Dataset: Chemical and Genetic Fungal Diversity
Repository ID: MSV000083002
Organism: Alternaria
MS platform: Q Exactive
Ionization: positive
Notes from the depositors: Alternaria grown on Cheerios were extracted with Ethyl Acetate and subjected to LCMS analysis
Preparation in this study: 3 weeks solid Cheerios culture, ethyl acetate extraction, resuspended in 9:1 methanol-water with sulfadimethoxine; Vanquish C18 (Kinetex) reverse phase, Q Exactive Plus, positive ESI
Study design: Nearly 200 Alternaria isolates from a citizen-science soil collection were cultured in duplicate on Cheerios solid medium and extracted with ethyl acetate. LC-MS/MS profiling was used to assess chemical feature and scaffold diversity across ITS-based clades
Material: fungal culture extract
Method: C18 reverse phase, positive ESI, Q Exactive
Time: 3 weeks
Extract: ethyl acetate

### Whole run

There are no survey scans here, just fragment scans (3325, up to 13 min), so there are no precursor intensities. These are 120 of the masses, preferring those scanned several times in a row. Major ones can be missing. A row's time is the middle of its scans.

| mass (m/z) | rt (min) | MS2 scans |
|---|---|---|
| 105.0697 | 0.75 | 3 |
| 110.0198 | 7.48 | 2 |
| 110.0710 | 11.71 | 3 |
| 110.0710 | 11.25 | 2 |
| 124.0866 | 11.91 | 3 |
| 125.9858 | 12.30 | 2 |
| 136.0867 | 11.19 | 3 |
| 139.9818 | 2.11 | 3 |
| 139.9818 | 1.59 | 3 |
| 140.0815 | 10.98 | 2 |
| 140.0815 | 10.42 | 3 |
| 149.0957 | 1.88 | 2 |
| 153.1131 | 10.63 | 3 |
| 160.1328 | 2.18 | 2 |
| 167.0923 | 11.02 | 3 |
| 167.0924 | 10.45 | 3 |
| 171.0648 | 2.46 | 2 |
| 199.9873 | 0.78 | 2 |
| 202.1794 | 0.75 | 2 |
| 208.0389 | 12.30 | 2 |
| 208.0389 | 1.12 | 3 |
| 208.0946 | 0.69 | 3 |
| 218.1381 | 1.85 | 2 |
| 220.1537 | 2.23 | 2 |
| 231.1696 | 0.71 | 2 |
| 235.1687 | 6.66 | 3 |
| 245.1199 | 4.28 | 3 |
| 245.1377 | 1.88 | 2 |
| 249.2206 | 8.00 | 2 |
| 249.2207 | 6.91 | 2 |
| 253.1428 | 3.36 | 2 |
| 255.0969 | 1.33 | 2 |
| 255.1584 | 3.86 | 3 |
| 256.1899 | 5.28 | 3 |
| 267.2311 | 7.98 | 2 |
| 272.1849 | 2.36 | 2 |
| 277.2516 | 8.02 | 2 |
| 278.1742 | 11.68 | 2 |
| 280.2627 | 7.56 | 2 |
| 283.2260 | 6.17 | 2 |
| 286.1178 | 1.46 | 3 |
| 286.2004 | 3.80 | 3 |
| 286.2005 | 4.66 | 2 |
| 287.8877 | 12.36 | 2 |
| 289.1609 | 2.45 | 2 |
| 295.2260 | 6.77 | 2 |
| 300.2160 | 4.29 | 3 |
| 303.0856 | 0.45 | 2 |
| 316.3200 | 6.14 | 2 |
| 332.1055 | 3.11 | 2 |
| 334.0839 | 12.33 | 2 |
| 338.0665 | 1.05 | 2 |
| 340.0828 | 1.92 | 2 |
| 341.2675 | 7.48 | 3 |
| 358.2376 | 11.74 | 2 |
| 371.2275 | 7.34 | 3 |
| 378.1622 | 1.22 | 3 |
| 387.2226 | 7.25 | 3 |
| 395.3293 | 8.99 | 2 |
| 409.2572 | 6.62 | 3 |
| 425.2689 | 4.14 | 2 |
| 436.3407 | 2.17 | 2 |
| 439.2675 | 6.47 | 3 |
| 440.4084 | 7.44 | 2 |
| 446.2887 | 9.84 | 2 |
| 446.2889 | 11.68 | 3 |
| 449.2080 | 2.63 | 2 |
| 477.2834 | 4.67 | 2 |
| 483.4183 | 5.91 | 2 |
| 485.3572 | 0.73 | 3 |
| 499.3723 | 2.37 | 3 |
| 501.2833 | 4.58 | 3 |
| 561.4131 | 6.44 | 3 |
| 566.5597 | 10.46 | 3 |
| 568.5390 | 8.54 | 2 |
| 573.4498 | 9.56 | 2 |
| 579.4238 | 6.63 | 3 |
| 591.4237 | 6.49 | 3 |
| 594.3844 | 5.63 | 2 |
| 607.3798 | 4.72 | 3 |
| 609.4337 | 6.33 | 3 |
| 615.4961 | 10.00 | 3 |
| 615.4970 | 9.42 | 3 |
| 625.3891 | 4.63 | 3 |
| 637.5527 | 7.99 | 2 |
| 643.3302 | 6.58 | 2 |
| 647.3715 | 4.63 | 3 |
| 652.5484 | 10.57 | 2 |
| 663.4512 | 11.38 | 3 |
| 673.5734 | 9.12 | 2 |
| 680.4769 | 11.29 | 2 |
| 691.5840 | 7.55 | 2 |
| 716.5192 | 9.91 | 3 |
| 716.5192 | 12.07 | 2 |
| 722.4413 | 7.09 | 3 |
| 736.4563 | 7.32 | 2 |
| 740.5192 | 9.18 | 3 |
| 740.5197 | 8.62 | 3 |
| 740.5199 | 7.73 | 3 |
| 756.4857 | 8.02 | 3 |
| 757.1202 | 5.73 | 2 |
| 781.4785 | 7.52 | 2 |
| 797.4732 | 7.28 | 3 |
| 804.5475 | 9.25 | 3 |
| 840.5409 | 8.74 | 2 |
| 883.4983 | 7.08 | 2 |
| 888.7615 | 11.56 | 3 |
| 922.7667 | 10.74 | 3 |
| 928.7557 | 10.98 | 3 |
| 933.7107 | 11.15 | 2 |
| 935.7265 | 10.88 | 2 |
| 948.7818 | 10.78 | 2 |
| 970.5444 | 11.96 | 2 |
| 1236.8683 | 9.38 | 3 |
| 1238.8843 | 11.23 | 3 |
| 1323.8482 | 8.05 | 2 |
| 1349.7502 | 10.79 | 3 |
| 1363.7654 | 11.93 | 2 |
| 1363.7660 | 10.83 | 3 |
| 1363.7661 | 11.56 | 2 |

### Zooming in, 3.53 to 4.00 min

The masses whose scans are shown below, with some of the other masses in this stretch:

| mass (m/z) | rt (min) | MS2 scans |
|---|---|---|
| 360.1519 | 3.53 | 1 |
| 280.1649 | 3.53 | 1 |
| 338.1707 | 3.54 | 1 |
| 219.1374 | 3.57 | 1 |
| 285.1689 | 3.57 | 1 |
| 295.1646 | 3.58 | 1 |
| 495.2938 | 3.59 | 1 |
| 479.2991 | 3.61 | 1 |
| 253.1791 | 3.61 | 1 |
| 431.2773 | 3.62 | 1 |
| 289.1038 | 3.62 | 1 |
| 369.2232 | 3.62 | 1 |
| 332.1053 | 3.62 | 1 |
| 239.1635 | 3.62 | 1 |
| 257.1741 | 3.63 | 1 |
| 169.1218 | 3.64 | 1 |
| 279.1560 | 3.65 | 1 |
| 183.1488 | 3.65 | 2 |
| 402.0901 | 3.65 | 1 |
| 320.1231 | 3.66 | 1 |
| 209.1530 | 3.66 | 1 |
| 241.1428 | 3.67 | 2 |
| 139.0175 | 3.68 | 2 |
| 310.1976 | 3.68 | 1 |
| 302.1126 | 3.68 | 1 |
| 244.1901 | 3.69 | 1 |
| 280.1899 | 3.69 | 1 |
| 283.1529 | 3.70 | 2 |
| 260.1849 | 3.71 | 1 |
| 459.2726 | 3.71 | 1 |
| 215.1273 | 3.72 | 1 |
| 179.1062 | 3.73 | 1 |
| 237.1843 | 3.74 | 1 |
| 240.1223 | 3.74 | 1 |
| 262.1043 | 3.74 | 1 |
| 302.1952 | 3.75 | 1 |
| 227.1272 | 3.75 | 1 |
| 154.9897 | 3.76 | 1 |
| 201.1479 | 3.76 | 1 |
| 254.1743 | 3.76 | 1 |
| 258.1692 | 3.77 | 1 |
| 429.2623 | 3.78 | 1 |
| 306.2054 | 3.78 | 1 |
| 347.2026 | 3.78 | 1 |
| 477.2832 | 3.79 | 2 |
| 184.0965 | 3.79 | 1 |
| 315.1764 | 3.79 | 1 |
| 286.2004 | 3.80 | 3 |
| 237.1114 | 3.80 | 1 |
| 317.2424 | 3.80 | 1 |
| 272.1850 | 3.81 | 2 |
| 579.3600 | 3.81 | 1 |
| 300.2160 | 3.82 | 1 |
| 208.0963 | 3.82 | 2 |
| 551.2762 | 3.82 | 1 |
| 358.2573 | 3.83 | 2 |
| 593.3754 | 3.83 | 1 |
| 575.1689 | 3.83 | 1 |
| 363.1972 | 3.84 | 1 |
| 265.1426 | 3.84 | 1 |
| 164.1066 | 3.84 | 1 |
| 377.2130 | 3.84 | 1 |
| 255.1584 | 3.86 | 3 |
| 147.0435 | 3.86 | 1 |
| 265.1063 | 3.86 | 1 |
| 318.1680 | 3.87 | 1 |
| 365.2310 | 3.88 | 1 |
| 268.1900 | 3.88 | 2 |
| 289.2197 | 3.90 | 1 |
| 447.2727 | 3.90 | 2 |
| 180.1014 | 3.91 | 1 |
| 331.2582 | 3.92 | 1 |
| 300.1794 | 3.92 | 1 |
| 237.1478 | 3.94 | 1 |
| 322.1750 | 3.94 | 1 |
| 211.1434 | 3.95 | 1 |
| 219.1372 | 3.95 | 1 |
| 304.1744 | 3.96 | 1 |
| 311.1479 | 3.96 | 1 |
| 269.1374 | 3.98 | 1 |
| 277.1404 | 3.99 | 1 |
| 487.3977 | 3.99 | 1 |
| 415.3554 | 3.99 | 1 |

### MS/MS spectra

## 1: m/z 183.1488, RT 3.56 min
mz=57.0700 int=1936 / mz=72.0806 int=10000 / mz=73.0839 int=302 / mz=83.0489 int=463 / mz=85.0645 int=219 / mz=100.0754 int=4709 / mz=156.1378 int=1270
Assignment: The ion is C10H19N2O+. Estimated probability 1.00.
Peak formulas, by exact mass:
  57.0700: C4H9+
  72.0806: C4H10N+
  83.0489: C5H7O+
  100.0754: C5H10NO+ loss of C5H9N
  156.1378: C9H18NO+ loss of HCN

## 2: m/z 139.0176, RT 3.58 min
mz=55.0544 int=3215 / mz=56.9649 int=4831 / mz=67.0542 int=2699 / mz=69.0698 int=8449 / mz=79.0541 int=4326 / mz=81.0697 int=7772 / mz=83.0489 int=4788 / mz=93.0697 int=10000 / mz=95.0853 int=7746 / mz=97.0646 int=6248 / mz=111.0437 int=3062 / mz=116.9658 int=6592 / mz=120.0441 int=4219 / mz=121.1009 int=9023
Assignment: Small ions: 55.0544 C4H7+.

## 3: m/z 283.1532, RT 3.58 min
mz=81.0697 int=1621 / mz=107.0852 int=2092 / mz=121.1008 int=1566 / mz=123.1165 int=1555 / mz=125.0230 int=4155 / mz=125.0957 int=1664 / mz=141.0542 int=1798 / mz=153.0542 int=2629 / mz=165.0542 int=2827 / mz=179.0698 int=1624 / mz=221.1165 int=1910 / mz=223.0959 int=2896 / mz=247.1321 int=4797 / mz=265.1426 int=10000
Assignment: The ion is C15H23O5+. Estimated probability 0.99.
Peak formulas, by exact mass:
  81.0697: C6H9+
  107.0852: C8H11+
  123.1165: C9H15+
  125.0230: C6H5O3+
  125.0957: C8H13O+
  141.0542: C7H9O3+
  153.0542: C8H9O3+
  165.0542: C9H9O3+
  179.0698: C10H11O3+
  221.1165: C13H17O3+ loss of C2H6O2
  223.0959: C12H15O4+ loss of C3H8O
  247.1321: C15H19O3+ loss of 2 H2O
  265.1426: C15H21O4+ loss of H2O

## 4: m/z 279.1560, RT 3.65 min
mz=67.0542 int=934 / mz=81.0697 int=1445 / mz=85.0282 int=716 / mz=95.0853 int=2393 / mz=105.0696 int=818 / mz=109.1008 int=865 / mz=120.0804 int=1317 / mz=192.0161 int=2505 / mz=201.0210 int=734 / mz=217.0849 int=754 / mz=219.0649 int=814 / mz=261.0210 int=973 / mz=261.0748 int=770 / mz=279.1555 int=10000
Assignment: Small ions: 120.0804 C8H10N+, 109.1008 C8H13+, 95.0853 C7H11+, 85.0282 C4H5O2+, 81.0697 C6H9+, 67.0542 C5H7+.

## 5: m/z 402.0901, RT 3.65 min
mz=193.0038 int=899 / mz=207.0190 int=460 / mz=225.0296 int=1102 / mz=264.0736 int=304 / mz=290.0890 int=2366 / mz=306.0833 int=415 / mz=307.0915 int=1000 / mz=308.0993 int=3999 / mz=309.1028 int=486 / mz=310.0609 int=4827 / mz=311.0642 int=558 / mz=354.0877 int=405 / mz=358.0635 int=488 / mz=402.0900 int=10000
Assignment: Likely formula C17H21N3O3S2 ([M+Na]+, ion C17H21N3NaO3S2+). Estimated probability 0.99. Class: Carboxylic acids and derivatives.
Peak formulas, by exact mass:
  193.0038: C6H6N2NaO2S+
  264.0736: C13H11N3NaO2+
  308.0993: C15H15N3NaO3+ loss of C2H6S2
  310.0609: C14H13N3NaO2S+ loss of C3H8OS
  354.0877: C16H17N3NaO3S+ loss of CH4S
  358.0635: C15H17N3NaO2S2+ loss of C2H4O
  402.0900: precursor
Ranked candidates for C17H21N3O3S2 [M+Na]+:
  CSC1(Cc2c[nH]c3ccccc23)NC(=O)C(SC)(C(C)O)NC1=O: 36%
  CSC1(Cc2c[nH]c3ccccc23)N=C(O)C(CO)(SC)N(C)C1=O: 16%
  CSC1(CO)NC(=O)C(Cc2c[nH]c3ccccc23)(SC)N(C)C1=O: 4%
  something else: 44%

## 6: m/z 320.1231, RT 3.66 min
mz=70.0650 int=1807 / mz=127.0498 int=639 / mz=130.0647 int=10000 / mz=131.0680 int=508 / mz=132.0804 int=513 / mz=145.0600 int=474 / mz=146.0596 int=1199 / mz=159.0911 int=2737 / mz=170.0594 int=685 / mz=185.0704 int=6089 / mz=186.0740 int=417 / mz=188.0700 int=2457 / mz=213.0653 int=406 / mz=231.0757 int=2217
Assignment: Tentatively COC(=O)NCC(=O)NC(Cc1c[nH]c2ccccc12)C(=O)O or a related isomer (C15H17N3O5, [M+H]+). Estimated probability 0.51. Class: Carboxylic acids and derivatives.
Peak formulas, by exact mass:
  70.0650: C4H8N+
  127.0498: C5H7N2O2+
  130.0647: C9H8N+
  132.0804: C9H10N+
  145.0600: C5H9N2O3+
  146.0596: C9H8NO+
  159.0911: C10H11N2+
  170.0594: C11H8NO+
  185.0704: C11H9N2O+
  188.0700: C11H10NO2+
  213.0653: C12H9N2O2+
  231.0757: C12H11N2O3+ loss of C3H7NO2

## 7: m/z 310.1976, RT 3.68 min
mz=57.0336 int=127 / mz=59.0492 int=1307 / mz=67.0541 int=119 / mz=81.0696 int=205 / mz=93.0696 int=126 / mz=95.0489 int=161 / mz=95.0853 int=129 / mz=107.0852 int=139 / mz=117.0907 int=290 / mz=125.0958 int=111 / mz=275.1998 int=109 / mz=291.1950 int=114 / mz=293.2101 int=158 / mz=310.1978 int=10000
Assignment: Small ions: 125.0958 C8H13O+, 117.0907 C6H13O2+, 107.0852 C8H11+, 95.0853 C7H11+, 95.0489 C6H7O+, 93.0696 C7H9+, 81.0696 C6H9+, 67.0541 C5H7+, 59.0492 C3H7O+, 57.0336 C3H5O+.

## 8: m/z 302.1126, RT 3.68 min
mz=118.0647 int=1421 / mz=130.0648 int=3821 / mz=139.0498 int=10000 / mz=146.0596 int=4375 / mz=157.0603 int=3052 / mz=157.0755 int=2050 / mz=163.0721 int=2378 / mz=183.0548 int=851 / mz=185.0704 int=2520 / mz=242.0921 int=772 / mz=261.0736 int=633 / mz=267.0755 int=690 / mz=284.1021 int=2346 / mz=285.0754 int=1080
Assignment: Likely formula C15H15N3O4 ([M+H]+, ion C15H16N3O4+). Estimated probability 0.94.
Peak formulas, by exact mass:
  118.0647: C8H8N+
  130.0648: C9H8N+
  139.0498: C6H7N2O2+
  146.0596: C9H8NO+
  157.0603: C6H9N2O3+
  157.0755: C10H9N2+
  183.0548: C11H7N2O+
  185.0704: C11H9N2O+
  242.0921: C13H12N3O2+ loss of C2H4O2
  267.0755: C15H11N2O3+ loss of H2O + NH3
  284.1021: C15H14N3O3+ loss of H2O

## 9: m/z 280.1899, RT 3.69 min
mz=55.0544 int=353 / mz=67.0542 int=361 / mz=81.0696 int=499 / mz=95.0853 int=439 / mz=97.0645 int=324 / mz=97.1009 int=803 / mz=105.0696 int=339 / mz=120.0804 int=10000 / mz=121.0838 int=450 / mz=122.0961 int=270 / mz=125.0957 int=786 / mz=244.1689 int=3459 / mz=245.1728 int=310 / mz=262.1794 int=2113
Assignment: The ion is C16H26NO3+. Estimated probability 1.00.
Peak formulas, by exact mass:
  81.0696: C6H9+
  95.0853: C7H11+
  97.1009: C7H13+
  120.0804: C8H10N+
  125.0957: C8H13O+
  244.1689: C16H22NO+ loss of 2 H2O
  262.1794: C16H24NO2+ loss of H2O

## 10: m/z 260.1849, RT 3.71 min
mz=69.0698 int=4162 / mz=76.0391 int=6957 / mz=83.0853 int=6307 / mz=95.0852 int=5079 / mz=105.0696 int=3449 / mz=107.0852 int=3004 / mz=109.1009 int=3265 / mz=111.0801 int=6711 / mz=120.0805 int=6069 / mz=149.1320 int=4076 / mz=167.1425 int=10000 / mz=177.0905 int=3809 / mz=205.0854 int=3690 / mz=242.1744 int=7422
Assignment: The ion is C13H26NO4+. Estimated probability 0.99.
Peak formulas, by exact mass:
  69.0698: C5H9+
  76.0391: C2H6NO2+
  83.0853: C6H11+
  95.0852: C7H11+
  105.0696: C8H9+
  107.0852: C8H11+
  109.1009: C8H13+
  111.0801: C7H11O+
  120.0805: C8H10N+
  149.1320: C11H17+
  167.1425: C11H19O+ loss of C2H7NO3
  242.1744: C13H24NO3+ loss of H2O

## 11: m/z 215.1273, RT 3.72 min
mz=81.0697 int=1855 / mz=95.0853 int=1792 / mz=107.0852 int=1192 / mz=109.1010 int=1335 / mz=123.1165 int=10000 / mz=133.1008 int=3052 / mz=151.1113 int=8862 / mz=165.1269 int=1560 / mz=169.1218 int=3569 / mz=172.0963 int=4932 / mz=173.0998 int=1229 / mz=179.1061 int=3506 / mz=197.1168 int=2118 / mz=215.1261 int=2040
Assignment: Likely formula C11H18O4 ([M+H]+, ion C11H19O4+). Estimated probability 0.95.
Peak formulas, by exact mass:
  81.0697: C6H9+
  95.0853: C7H11+
  107.0852: C8H11+
  109.1010: C8H13+
  123.1165: C9H15+ loss of C2H4O4
  133.1008: C10H13+
  151.1113: C10H15O+ loss of CH2O2 + H2O
  169.1218: C10H17O2+ loss of CH2O2
  179.1061: C11H15O2+ loss of 2 H2O
  197.1168: C11H17O3+ loss of H2O
  215.1261: precursor

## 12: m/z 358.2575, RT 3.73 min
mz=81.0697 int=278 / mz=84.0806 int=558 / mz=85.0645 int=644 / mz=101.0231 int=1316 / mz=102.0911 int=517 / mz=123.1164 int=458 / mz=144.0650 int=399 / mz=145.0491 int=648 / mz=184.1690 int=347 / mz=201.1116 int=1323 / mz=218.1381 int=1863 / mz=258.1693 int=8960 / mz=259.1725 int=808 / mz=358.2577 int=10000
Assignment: Likely formula C19H35NO5 ([M+H]+, ion C19H36NO5+). Estimated probability 0.99.
Peak formulas, by exact mass:
  84.0806: C5H10N+
  85.0645: C5H9O+
  101.0231: C4H5O3+
  102.0911: C5H12NO+
  123.1164: C9H15+
  144.0650: C6H10NO3+
  145.0491: C6H9O4+
  201.1116: C10H17O4+
  218.1381: C10H20NO4+
  258.1693: C13H24NO4+
  358.2577: precursor
Ranked candidates for C19H35NO5 [M+H]+:
  CCCCOC(=O)CCC(=O)OCCN1C(C)(C)CC(O)CC1(C)C (in silico): 20%
  CC(C)COC(=O)CCC(=O)OCCN1C(C)(C)CC(O)CC1(C)C (in silico): 3%
  something else: 77%

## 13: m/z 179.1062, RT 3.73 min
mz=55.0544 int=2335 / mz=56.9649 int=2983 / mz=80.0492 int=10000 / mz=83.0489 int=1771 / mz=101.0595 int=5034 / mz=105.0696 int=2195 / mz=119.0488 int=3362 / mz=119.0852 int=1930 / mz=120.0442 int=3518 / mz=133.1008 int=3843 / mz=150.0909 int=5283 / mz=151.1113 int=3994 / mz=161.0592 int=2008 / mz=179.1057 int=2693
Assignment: Comes out with scan 11, and together they fit one molecule, C11H18O4, as [M+H]+ there and [M+H-2H2O]+ here. So this ion is probably C11H15O2+.
Peak formulas, by exact mass:
  55.0544: C4H7+
  83.0489: C5H7O+ loss of C6H8O
  101.0595: C5H9O2+ loss of C6H6
  105.0696: C8H9+ loss of C3H6O2
  119.0488: C8H7O+ loss of C3H8O
  119.0852: C9H11+ loss of C2H4O2
  133.1008: C10H13+ loss of CH2O2
  151.1113: C10H15O+ loss of CO
  179.1057: precursor

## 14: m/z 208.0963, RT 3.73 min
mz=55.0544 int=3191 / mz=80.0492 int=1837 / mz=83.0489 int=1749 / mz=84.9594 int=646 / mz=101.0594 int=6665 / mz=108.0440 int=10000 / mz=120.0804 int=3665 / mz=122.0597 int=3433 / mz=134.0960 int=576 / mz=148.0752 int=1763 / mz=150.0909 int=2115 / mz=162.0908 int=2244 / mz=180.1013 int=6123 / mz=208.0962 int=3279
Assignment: The ion is C11H14NO3+. Estimated probability 0.99.
Peak formulas, by exact mass:
  55.0544: C4H7+
  80.0492: C5H6N+
  83.0489: C5H7O+
  101.0594: C5H9O2+
  108.0440: C6H6NO+
  120.0804: C8H10N+ loss of C3H4O3
  122.0597: C7H8NO+ loss of C4H6O2
  134.0960: C9H12N+ loss of C2H2O3
  148.0752: C9H10NO+ loss of C2H4O2
  150.0909: C9H12NO+ loss of C2H2O2
  162.0908: C10H12NO+ loss of CH2O2
  180.1013: C10H14NO2+ loss of CO
  208.0962: precursor

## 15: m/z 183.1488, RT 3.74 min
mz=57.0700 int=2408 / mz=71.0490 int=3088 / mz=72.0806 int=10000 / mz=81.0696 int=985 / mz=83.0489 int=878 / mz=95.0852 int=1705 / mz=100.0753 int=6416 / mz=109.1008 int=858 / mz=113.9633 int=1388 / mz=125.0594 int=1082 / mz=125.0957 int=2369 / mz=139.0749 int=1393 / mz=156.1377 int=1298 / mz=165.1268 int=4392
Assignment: Ion formula probably C10H19N2O+. Another ion of the same compound would help confirm this. Estimated probability 0.81.
Peak formulas, by exact mass:
  57.0700: C4H9+
  71.0490: C4H7O+
  72.0806: C4H10N+
  81.0696: C6H9+
  83.0489: C5H7O+
  95.0852: C7H11+ loss of C3H8N2O
  100.0753: C5H10NO+ loss of C5H9N
  109.1008: C8H13+ loss of C2H6N2O
  125.0957: C8H13O+ loss of C2H6N2
  156.1377: C9H18NO+ loss of HCN

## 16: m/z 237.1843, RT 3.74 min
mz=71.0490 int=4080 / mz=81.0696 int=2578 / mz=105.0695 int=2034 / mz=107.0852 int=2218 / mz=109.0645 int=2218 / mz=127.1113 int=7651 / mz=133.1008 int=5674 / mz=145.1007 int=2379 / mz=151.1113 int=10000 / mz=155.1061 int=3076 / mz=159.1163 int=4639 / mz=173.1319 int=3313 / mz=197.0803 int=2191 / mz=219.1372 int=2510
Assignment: The ion is C15H25O2+. Estimated probability 1.00.
Peak formulas, by exact mass:
  71.0490: C4H7O+
  81.0696: C6H9+
  105.0695: C8H9+
  107.0852: C8H11+
  109.0645: C7H9O+
  127.1113: C8H15O+
  133.1008: C10H13+
  151.1113: C10H15O+ loss of C5H10O
  155.1061: C9H15O2+ loss of C6H10
  159.1163: C12H15+
  173.1319: C13H17+

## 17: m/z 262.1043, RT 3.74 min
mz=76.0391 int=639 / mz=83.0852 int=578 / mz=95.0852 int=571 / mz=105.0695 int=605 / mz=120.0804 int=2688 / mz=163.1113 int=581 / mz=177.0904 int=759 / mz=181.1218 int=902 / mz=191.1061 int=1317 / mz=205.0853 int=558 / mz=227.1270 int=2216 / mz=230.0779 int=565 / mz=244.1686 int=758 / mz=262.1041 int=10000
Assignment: Likely formula C12H17NO4 ([M+Na]+, ion C12H17NNaO4+). This scan alone may not settle the call. Estimated probability 0.70.
Peak formulas, by exact mass:
  76.0391: C2H6NO2+
  83.0852: C6H11+
  95.0852: C7H11+
  105.0695: C8H9+
  120.0804: C8H10N+
  163.1113: C11H15O+ loss of CH2NNaO3
  177.0904: C11H13O2+ loss of CH4NNaO2
  181.1218: C11H17O2+ loss of CNNaO2
  191.1061: C12H15O2+ loss of H2NNaO2
  205.0853: C12H13O3+
  230.0779: C11H13NNaO3+ loss of CH4O
  262.1041: precursor
Ranked candidates for C12H17NO4 [M+Na]+:
  Dihydroisoflavipucine, Cc1cc2c(c(=O)[nH]1)OC(C(O)CC(C)C)O2: 12%
  something else: 88%

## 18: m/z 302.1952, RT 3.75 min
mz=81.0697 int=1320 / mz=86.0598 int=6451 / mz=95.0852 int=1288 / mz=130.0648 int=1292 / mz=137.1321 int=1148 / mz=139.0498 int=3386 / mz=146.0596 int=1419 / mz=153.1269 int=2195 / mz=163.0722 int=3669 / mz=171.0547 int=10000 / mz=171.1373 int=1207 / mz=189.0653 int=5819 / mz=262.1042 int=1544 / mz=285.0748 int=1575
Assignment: Likely formula C15H27NO5 ([M+H]+, ion C15H28NO5+).

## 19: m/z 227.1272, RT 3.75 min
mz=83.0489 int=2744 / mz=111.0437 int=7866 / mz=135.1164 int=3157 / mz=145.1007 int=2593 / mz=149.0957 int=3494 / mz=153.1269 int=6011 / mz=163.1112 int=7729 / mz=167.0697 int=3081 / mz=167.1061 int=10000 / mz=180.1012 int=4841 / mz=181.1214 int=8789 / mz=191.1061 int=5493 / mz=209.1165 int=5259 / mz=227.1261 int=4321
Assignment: The ion is C12H19O4+. Estimated probability 1.00.
Peak formulas, by exact mass:
  83.0489: C5H7O+
  111.0437: C6H7O2+
  135.1164: C10H15+ loss of C2H4O4
  145.1007: C11H13+
  149.0957: C10H13O+ loss of C2H6O3
  153.1269: C10H17O+ loss of C2H2O3
  163.1112: C11H15O+ loss of CH2O2 + H2O
  167.0697: C9H11O3+ loss of C3H8O
  167.1061: C10H15O2+ loss of C2H4O2
  181.1214: C11H17O2+ loss of CH2O2
  191.1061: C12H15O2+ loss of 2 H2O
  209.1165: C12H17O3+ loss of H2O
  227.1261: precursor

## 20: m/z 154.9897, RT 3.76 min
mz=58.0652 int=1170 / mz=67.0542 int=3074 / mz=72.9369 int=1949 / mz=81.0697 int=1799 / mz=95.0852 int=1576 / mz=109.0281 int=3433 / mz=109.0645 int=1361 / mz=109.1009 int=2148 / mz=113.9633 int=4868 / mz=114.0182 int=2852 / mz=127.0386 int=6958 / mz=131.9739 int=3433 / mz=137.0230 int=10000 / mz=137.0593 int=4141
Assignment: Probably not a sample metabolite as such: iron adduct ion, FeC4H7N2O+. This scan alone may not settle the call. Estimated probability 0.91.

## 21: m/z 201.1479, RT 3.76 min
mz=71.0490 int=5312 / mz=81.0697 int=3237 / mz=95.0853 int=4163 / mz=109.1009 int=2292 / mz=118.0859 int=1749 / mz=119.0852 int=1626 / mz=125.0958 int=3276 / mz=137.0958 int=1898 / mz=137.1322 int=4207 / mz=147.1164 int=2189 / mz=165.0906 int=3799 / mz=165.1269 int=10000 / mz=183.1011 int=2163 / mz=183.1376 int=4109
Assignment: The ion is C11H21O3+. Estimated probability 1.00.
Peak formulas, by exact mass:
  71.0490: C4H7O+
  81.0697: C6H9+
  95.0853: C7H11+
  109.1009: C8H13+ loss of C3H8O3
  119.0852: C9H11+
  125.0958: C8H13O+ loss of C3H8O2
  137.0958: C9H13O+
  137.1322: C10H17+ loss of CH2O2 + H2O
  147.1164: C11H15+ loss of 3 H2O
  165.1269: C11H17O+ loss of 2 H2O
  183.1376: C11H19O2+ loss of H2O

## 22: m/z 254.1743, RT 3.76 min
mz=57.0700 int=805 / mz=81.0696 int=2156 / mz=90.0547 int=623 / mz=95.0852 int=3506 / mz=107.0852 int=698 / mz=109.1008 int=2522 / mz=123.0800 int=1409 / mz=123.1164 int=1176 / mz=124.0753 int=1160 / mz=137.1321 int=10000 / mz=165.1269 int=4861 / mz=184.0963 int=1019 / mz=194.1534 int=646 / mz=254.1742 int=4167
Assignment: The ion is C14H24NO3+. Estimated probability 1.00.
Peak formulas, by exact mass:
  57.0700: C4H9+
  81.0696: C6H9+
  90.0547: C3H8NO2+
  95.0852: C7H11+
  107.0852: C8H11+
  109.1008: C8H13+
  123.0800: C8H11O+
  123.1164: C9H15+
  124.0753: C7H10NO+
  137.1321: C10H17+
  165.1269: C11H17O+ loss of C3H7NO2
  184.0963: C9H14NO3+ loss of C5H10
  194.1534: C12H20NO+ loss of C2H4O2
  254.1742: precursor

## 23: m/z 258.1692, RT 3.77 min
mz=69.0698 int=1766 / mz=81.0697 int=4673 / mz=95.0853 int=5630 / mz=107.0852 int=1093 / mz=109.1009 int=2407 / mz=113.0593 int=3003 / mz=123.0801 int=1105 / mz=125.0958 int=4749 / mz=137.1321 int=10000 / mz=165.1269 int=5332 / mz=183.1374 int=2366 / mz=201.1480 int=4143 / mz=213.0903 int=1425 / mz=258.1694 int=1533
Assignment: The ion is C13H24NO4+. Estimated probability 0.98.
Peak formulas, by exact mass:
  69.0698: C5H9+
  81.0697: C6H9+
  95.0853: C7H11+
  107.0852: C8H11+
  109.1009: C8H13+
  113.0593: C6H9O2+
  123.0801: C8H11O+
  125.0958: C8H13O+
  137.1321: C10H17+
  165.1269: C11H17O+ loss of C2H7NO3
  183.1374: C11H19O2+ loss of C2H5NO2
  201.1480: C11H21O3+ loss of C2H3NO
  258.1694: precursor

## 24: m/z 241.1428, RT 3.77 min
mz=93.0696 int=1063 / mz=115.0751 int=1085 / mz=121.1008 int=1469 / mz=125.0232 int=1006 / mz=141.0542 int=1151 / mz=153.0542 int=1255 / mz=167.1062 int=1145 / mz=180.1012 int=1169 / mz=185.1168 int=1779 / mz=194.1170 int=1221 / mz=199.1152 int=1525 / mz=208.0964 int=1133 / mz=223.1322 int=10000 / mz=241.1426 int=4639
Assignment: Likely formula C13H20O4 ([M+H]+, ion C13H21O4+). Estimated probability 0.99.
Peak formulas, by exact mass:
  93.0696: C7H9+
  115.0751: C6H11O2+
  125.0232: C6H5O3+
  141.0542: C7H9O3+
  153.0542: C8H9O3+ loss of C5H12O
  167.1062: C10H15O2+ loss of C3H6O2
  185.1168: C10H17O3+ loss of C3H4O
  223.1322: C13H19O3+ loss of H2O
  241.1426: precursor
Ranked candidates for C13H20O4 [M+H]+:
  Violapyrone L, Cc1c(O)cc(CCCC(O)C(C)C)oc1=O: 16%
  something else: 84%

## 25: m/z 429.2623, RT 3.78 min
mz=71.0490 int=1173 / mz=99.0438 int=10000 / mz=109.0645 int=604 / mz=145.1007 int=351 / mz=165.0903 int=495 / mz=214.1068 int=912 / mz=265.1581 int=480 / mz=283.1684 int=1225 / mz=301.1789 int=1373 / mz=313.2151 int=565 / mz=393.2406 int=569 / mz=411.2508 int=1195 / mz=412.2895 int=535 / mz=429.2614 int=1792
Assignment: The ion is C26H37O5+. Estimated probability 1.00.
Peak formulas, by exact mass:
  71.0490: C4H7O+
  99.0438: C5H7O2+
  109.0645: C7H9O+
  165.0903: C10H13O2+
  265.1581: C19H21O+
  283.1684: C19H23O2+
  301.1789: C19H25O3+
  313.2151: C21H29O2+
  393.2406: C26H33O3+ loss of 2 H2O
  411.2508: C26H35O4+ loss of H2O
  429.2614: precursor

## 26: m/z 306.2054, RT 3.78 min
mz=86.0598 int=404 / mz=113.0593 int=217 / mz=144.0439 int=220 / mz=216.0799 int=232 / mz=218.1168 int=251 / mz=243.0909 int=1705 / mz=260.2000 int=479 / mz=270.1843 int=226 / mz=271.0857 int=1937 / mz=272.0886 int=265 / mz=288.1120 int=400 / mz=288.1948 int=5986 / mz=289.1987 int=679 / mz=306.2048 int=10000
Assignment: Likely formula C18H27NO3 ([M+H]+, ion C18H28NO3+). Estimated probability 0.84.
Peak formulas, by exact mass:
  86.0598: C4H8NO+
  218.1168: C13H16NO2+ loss of C5H12O
  260.2000: C17H26NO+ loss of CH2O2
  288.1948: C18H26NO2+ loss of H2O
  306.2048: precursor

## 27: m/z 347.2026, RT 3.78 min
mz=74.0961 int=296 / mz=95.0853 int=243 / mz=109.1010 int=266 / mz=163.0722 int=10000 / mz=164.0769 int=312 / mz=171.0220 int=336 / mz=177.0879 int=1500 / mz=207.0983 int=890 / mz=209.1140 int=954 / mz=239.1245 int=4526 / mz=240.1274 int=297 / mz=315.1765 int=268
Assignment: Tentatively COCNc1nc(N(COC)COC)nc(N(COC)COC)n1 (C13H26N6O5, [M+H]+). Estimated probability 0.68. Class: Triazines.
Peak formulas, by exact mass:
  163.0722: C6H7N6+
  177.0879: C7H9N6+
Ranked candidates for C13H26N6O5 [M+H]+:
  COCNc1nc(N(COC)COC)nc(N(COC)COC)n1: 68%
  something else: 32%

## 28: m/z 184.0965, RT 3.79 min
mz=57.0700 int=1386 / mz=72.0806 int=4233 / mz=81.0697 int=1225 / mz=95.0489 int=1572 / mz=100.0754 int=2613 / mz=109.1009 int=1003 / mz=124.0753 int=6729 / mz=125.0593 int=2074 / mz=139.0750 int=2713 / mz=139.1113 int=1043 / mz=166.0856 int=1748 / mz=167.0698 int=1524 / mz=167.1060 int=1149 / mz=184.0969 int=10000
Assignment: The ion is C9H14NO3+. Estimated probability 1.00.
Peak formulas, by exact mass:
  57.0700: C4H9+
  72.0806: C4H10N+
  81.0697: C6H9+
  95.0489: C6H7O+ loss of C3H7NO2
  100.0754: C5H10NO+ loss of C4H4O2
  109.1009: C8H13+ loss of CHNO3
  124.0753: C7H10NO+ loss of C2H4O2
  125.0593: C7H9O2+ loss of C2H5NO
  139.0750: C8H11O2+ loss of CH3NO
  166.0856: C9H12NO2+ loss of H2O
  167.0698: C9H11O3+ loss of NH3
  184.0969: precursor

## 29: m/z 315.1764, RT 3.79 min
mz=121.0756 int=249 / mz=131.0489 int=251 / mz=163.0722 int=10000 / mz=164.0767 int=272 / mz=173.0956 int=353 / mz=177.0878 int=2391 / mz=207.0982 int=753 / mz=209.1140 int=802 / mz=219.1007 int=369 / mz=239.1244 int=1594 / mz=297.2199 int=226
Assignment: Ion formula probably C12H23N6O4+. Another ion of the same compound would help confirm this. Estimated probability 0.89.
Peak formulas, by exact mass:
  163.0722: C6H7N6+
  209.1140: C8H13N6O+
  239.1244: C9H15N6O2+ loss of C3H8O2

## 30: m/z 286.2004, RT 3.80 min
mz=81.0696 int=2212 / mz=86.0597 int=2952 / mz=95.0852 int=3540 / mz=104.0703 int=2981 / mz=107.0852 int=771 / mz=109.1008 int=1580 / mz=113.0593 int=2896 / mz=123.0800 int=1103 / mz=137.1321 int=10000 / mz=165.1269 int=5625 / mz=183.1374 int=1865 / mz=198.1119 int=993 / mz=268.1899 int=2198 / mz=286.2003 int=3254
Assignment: The ion is C15H28NO4+. Estimated probability 1.00.
Peak formulas, by exact mass:
  81.0696: C6H9+
  86.0597: C4H8NO+
  95.0852: C7H11+
  104.0703: C4H10NO2+
  107.0852: C8H11+
  109.1008: C8H13+
  113.0593: C6H9O2+
  123.0800: C8H11O+
  137.1321: C10H17+
  165.1269: C11H17O+
  183.1374: C11H19O2+
  198.1119: C10H16NO3+ loss of C5H12O
  268.1899: C15H26NO3+ loss of H2O
  286.2003: precursor

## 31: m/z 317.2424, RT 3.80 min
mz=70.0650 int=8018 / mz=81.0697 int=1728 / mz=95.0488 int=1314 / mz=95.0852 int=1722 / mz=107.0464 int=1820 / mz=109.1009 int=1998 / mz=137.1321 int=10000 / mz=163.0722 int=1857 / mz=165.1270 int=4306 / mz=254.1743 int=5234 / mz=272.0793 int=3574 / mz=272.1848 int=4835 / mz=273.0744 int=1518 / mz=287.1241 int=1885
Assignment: Mass differences fit C2H7N to 272.1848. Small ions: 137.1321 C10H17+, 109.1009 C8H13+, 95.0852 C7H11+, 95.0488 C6H7O+, 81.0697 C6H9+, 70.0650 C4H8N+. Formula candidates: C16H33N2O4+ 0.32.

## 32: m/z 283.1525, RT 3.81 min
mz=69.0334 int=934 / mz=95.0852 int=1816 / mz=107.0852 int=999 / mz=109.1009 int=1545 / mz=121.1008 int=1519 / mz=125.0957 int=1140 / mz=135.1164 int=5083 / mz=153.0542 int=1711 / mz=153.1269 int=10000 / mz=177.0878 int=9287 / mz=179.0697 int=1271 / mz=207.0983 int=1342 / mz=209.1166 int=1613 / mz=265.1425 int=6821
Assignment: Likely formula C15H22O5 ([M+H]+, ion C15H23O5+). This scan alone may not settle the call. Estimated probability 0.76.
Peak formulas, by exact mass:
  69.0334: C4H5O+
  95.0852: C7H11+
  107.0852: C8H11+
  109.1009: C8H13+
  125.0957: C8H13O+
  135.1164: C10H15+
  153.0542: C8H9O3+
  153.1269: C10H17O+
  179.0697: C10H11O3+
  209.1166: C12H17O3+ loss of C3H6O2
  265.1425: C15H21O4+ loss of H2O

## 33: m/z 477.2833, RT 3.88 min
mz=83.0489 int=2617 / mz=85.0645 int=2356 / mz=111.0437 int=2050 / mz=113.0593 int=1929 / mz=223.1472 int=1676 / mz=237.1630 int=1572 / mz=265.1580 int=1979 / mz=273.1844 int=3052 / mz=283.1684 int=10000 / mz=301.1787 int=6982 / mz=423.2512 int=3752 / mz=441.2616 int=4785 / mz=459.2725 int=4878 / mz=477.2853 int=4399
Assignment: The ion is C27H41O7+. Estimated probability 1.00.
Peak formulas, by exact mass:
  83.0489: C5H7O+
  85.0645: C5H9O+
  111.0437: C6H7O2+
  113.0593: C6H9O2+
  223.1472: C17H19+
  237.1630: C18H21+
  273.1844: C18H25O2+
  283.1684: C19H23O2+
  301.1787: C19H25O3+
  423.2512: C27H35O4+ loss of 3 H2O
  441.2616: C27H37O5+ loss of 2 H2O
  459.2725: C27H39O6+ loss of H2O
  477.2853: precursor

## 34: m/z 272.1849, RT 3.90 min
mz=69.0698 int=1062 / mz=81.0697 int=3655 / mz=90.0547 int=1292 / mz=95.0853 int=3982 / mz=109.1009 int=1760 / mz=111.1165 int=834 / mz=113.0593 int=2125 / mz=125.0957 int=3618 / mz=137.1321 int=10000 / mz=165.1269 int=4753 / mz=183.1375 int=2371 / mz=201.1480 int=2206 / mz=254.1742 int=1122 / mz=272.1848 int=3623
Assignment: The ion is C14H26NO4+. Estimated probability 0.99.
Peak formulas, by exact mass:
  69.0698: C5H9+
  81.0697: C6H9+
  90.0547: C3H8NO2+
  95.0853: C7H11+
  109.1009: C8H13+
  111.1165: C8H15+
  113.0593: C6H9O2+
  125.0957: C8H13O+
  137.1321: C10H17+
  165.1269: C11H17O+
  183.1375: C11H19O2+ loss of C3H7NO2
  201.1480: C11H21O3+ loss of C3H5NO
  254.1742: C14H24NO3+ loss of H2O
  272.1848: precursor

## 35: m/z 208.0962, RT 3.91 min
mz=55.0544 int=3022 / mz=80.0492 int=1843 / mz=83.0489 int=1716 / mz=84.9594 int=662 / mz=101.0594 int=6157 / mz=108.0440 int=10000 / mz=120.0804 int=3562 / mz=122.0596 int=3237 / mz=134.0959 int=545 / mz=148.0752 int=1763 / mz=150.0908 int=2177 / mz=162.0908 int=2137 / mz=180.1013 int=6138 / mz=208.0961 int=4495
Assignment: The ion is C11H14NO3+. Estimated probability 0.99.
Peak formulas, by exact mass:
  55.0544: C4H7+
  80.0492: C5H6N+
  83.0489: C5H7O+
  101.0594: C5H9O2+
  108.0440: C6H6NO+
  120.0804: C8H10N+ loss of C3H4O3
  122.0596: C7H8NO+ loss of C4H6O2
  134.0959: C9H12N+ loss of C2H2O3
  148.0752: C9H10NO+ loss of C2H4O2
  150.0908: C9H12NO+ loss of C2H2O2
  162.0908: C10H12NO+ loss of CH2O2
  180.1013: C10H14NO2+ loss of CO
  208.0961: precursor
Ranked candidates:
  5-[2-formyl-5-(hydroxymethyl)pyrrol-1-yl]pentanoic acid, O=Cc1ccc(CO)n1CCCCC(=O)O as [M+H-H2O]+ (in silico): 6%
  CC(C)C1C(=O)OCc2ccc(C=O)n21 as [M+H]+: 6%
  CC(CC(=O)O)Cn1c(C=O)ccc1CO as [M+H-H2O]+ (in silico): 3%
  something else: 85%

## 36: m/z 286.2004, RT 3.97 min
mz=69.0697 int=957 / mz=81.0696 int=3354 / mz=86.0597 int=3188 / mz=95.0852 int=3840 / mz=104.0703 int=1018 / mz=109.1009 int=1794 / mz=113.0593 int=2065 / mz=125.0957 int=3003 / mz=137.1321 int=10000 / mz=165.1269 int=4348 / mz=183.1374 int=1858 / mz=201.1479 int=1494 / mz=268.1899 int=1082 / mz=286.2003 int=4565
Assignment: The ion is C15H28NO4+. Estimated probability 1.00.
Peak formulas, by exact mass:
  69.0697: C5H9+
  81.0696: C6H9+
  86.0597: C4H8NO+
  95.0852: C7H11+
  104.0703: C4H10NO2+
  109.1009: C8H13+
  113.0593: C6H9O2+
  125.0957: C8H13O+
  137.1321: C10H17+
  165.1269: C11H17O+
  183.1374: C11H19O2+
  201.1479: C11H21O3+ loss of C4H7NO
  268.1899: C15H26NO3+ loss of H2O
  286.2003: precursor

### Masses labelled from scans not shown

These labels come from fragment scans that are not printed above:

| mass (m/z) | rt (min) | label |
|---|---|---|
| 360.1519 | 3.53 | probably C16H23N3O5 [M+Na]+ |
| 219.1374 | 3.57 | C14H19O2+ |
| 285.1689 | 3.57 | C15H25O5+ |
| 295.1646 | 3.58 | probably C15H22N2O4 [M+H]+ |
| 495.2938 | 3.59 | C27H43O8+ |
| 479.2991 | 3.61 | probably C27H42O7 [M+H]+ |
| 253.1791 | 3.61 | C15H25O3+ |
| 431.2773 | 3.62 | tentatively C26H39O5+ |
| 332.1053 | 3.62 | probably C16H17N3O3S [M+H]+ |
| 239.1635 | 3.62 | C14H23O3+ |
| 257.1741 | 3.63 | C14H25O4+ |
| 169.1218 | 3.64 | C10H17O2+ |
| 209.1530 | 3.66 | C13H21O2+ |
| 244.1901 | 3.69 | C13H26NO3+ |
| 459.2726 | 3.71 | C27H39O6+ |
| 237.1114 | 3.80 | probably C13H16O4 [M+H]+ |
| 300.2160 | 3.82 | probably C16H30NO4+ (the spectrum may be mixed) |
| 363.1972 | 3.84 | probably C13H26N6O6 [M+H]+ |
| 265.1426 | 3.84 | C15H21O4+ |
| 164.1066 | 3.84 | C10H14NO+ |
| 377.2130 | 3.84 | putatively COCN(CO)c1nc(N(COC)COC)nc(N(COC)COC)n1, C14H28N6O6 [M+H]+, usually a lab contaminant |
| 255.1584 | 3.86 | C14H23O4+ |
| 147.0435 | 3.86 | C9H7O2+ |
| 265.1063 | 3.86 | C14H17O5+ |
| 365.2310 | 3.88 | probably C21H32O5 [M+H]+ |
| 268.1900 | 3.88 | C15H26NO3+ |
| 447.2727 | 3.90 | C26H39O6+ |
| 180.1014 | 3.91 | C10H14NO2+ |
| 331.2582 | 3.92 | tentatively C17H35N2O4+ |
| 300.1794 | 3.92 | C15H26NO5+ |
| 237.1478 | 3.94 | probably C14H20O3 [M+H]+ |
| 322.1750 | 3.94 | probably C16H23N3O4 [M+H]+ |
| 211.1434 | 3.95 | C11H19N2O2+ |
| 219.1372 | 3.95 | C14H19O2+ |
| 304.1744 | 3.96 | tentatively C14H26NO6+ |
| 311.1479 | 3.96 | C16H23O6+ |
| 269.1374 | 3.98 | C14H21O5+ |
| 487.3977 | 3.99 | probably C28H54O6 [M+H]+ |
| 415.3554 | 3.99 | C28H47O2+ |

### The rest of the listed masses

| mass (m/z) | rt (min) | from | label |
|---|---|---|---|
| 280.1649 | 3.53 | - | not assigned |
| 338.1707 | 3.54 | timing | probably [M+H]+ of the molecule that gives 360.1519 (C16H23N3O5) |
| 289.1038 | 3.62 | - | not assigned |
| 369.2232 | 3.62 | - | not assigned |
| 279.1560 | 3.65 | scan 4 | not assigned |
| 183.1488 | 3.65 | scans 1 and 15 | C10H19N2O+ |
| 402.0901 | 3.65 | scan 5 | probably C17H21N3O3S2 [M+Na]+ |
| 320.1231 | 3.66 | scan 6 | tentatively COC(=O)NCC(=O)NC(Cc1c[nH]c2ccccc12)C(=O)O or an isomer, C15H17N3O5 [M+H]+ |
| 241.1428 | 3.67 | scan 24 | probably C13H20O4 [M+H]+ |
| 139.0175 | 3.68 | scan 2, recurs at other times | not assigned (perhaps background, or a peak's tail) |
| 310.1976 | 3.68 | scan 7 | not assigned |
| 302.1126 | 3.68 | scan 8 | probably C15H15N3O4 [M+H]+ |
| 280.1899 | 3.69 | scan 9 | C16H26NO3+ |
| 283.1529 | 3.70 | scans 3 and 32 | probably C15H22O5 [M+H]+ |
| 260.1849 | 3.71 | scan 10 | C13H26NO4+ |
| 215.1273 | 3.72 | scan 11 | probably C11H18O4 [M+H]+ |
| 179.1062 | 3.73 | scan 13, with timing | probably [M+H-2H2O]+ of the molecule that gives 215.1273 (C11H18O4) |
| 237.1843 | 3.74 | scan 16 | C15H25O2+ |
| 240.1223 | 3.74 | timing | probably [M+H]+ of the molecule that gives 262.1043 (C12H17NO4) |
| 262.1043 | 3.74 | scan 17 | probably C12H17NO4 [M+Na]+ |
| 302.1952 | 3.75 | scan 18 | probably C15H27NO5 [M+H]+ |
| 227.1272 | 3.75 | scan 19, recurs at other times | C12H19O4+ (perhaps background, or a peak's tail) |
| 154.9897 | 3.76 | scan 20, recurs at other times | probably an iron adduct ion (perhaps background, or a peak's tail) |
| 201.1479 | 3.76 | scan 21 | C11H21O3+ |
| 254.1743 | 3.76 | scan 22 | C14H24NO3+ |
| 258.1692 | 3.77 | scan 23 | C13H24NO4+ |
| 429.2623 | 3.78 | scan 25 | C26H37O5+ |
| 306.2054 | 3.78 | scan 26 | probably C18H27NO3 [M+H]+ |
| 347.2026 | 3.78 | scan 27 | tentatively COCNc1nc(N(COC)COC)nc(N(COC)COC)n1, C13H26N6O5 [M+H]+, usually a lab contaminant |
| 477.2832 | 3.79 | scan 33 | C27H41O7+ |
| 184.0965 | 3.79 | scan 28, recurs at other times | C9H14NO3+ (perhaps background, or a peak's tail) |
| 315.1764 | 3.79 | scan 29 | tentatively C12H23N6O4+ |
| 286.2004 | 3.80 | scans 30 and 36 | C15H28NO4+ |
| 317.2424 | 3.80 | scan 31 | not assigned |
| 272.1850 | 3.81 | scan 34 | C14H26NO4+ |
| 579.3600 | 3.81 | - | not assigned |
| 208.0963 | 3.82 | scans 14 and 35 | C11H14NO3+ |
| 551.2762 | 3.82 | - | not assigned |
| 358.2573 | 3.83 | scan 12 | probably C19H35NO5 [M+H]+ |
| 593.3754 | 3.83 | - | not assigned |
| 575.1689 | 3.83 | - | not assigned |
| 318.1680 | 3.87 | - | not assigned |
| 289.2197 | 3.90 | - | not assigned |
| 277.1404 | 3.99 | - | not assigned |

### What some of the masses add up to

- At 3.53 min, 2 masses probably come from one molecule, C16H23N3O5: 360.1519 [M+Na]+ and 338.1707 [M+H]+.
- At 3.72 min, 2 masses probably come from one molecule, C11H18O4: 215.1273 [M+H]+ and 179.1062 [M+H-2H2O]+.
- At 3.74 min, 2 masses probably come from one molecule, C12H17NO4: 262.1043 [M+Na]+ and 240.1223 [M+H]+.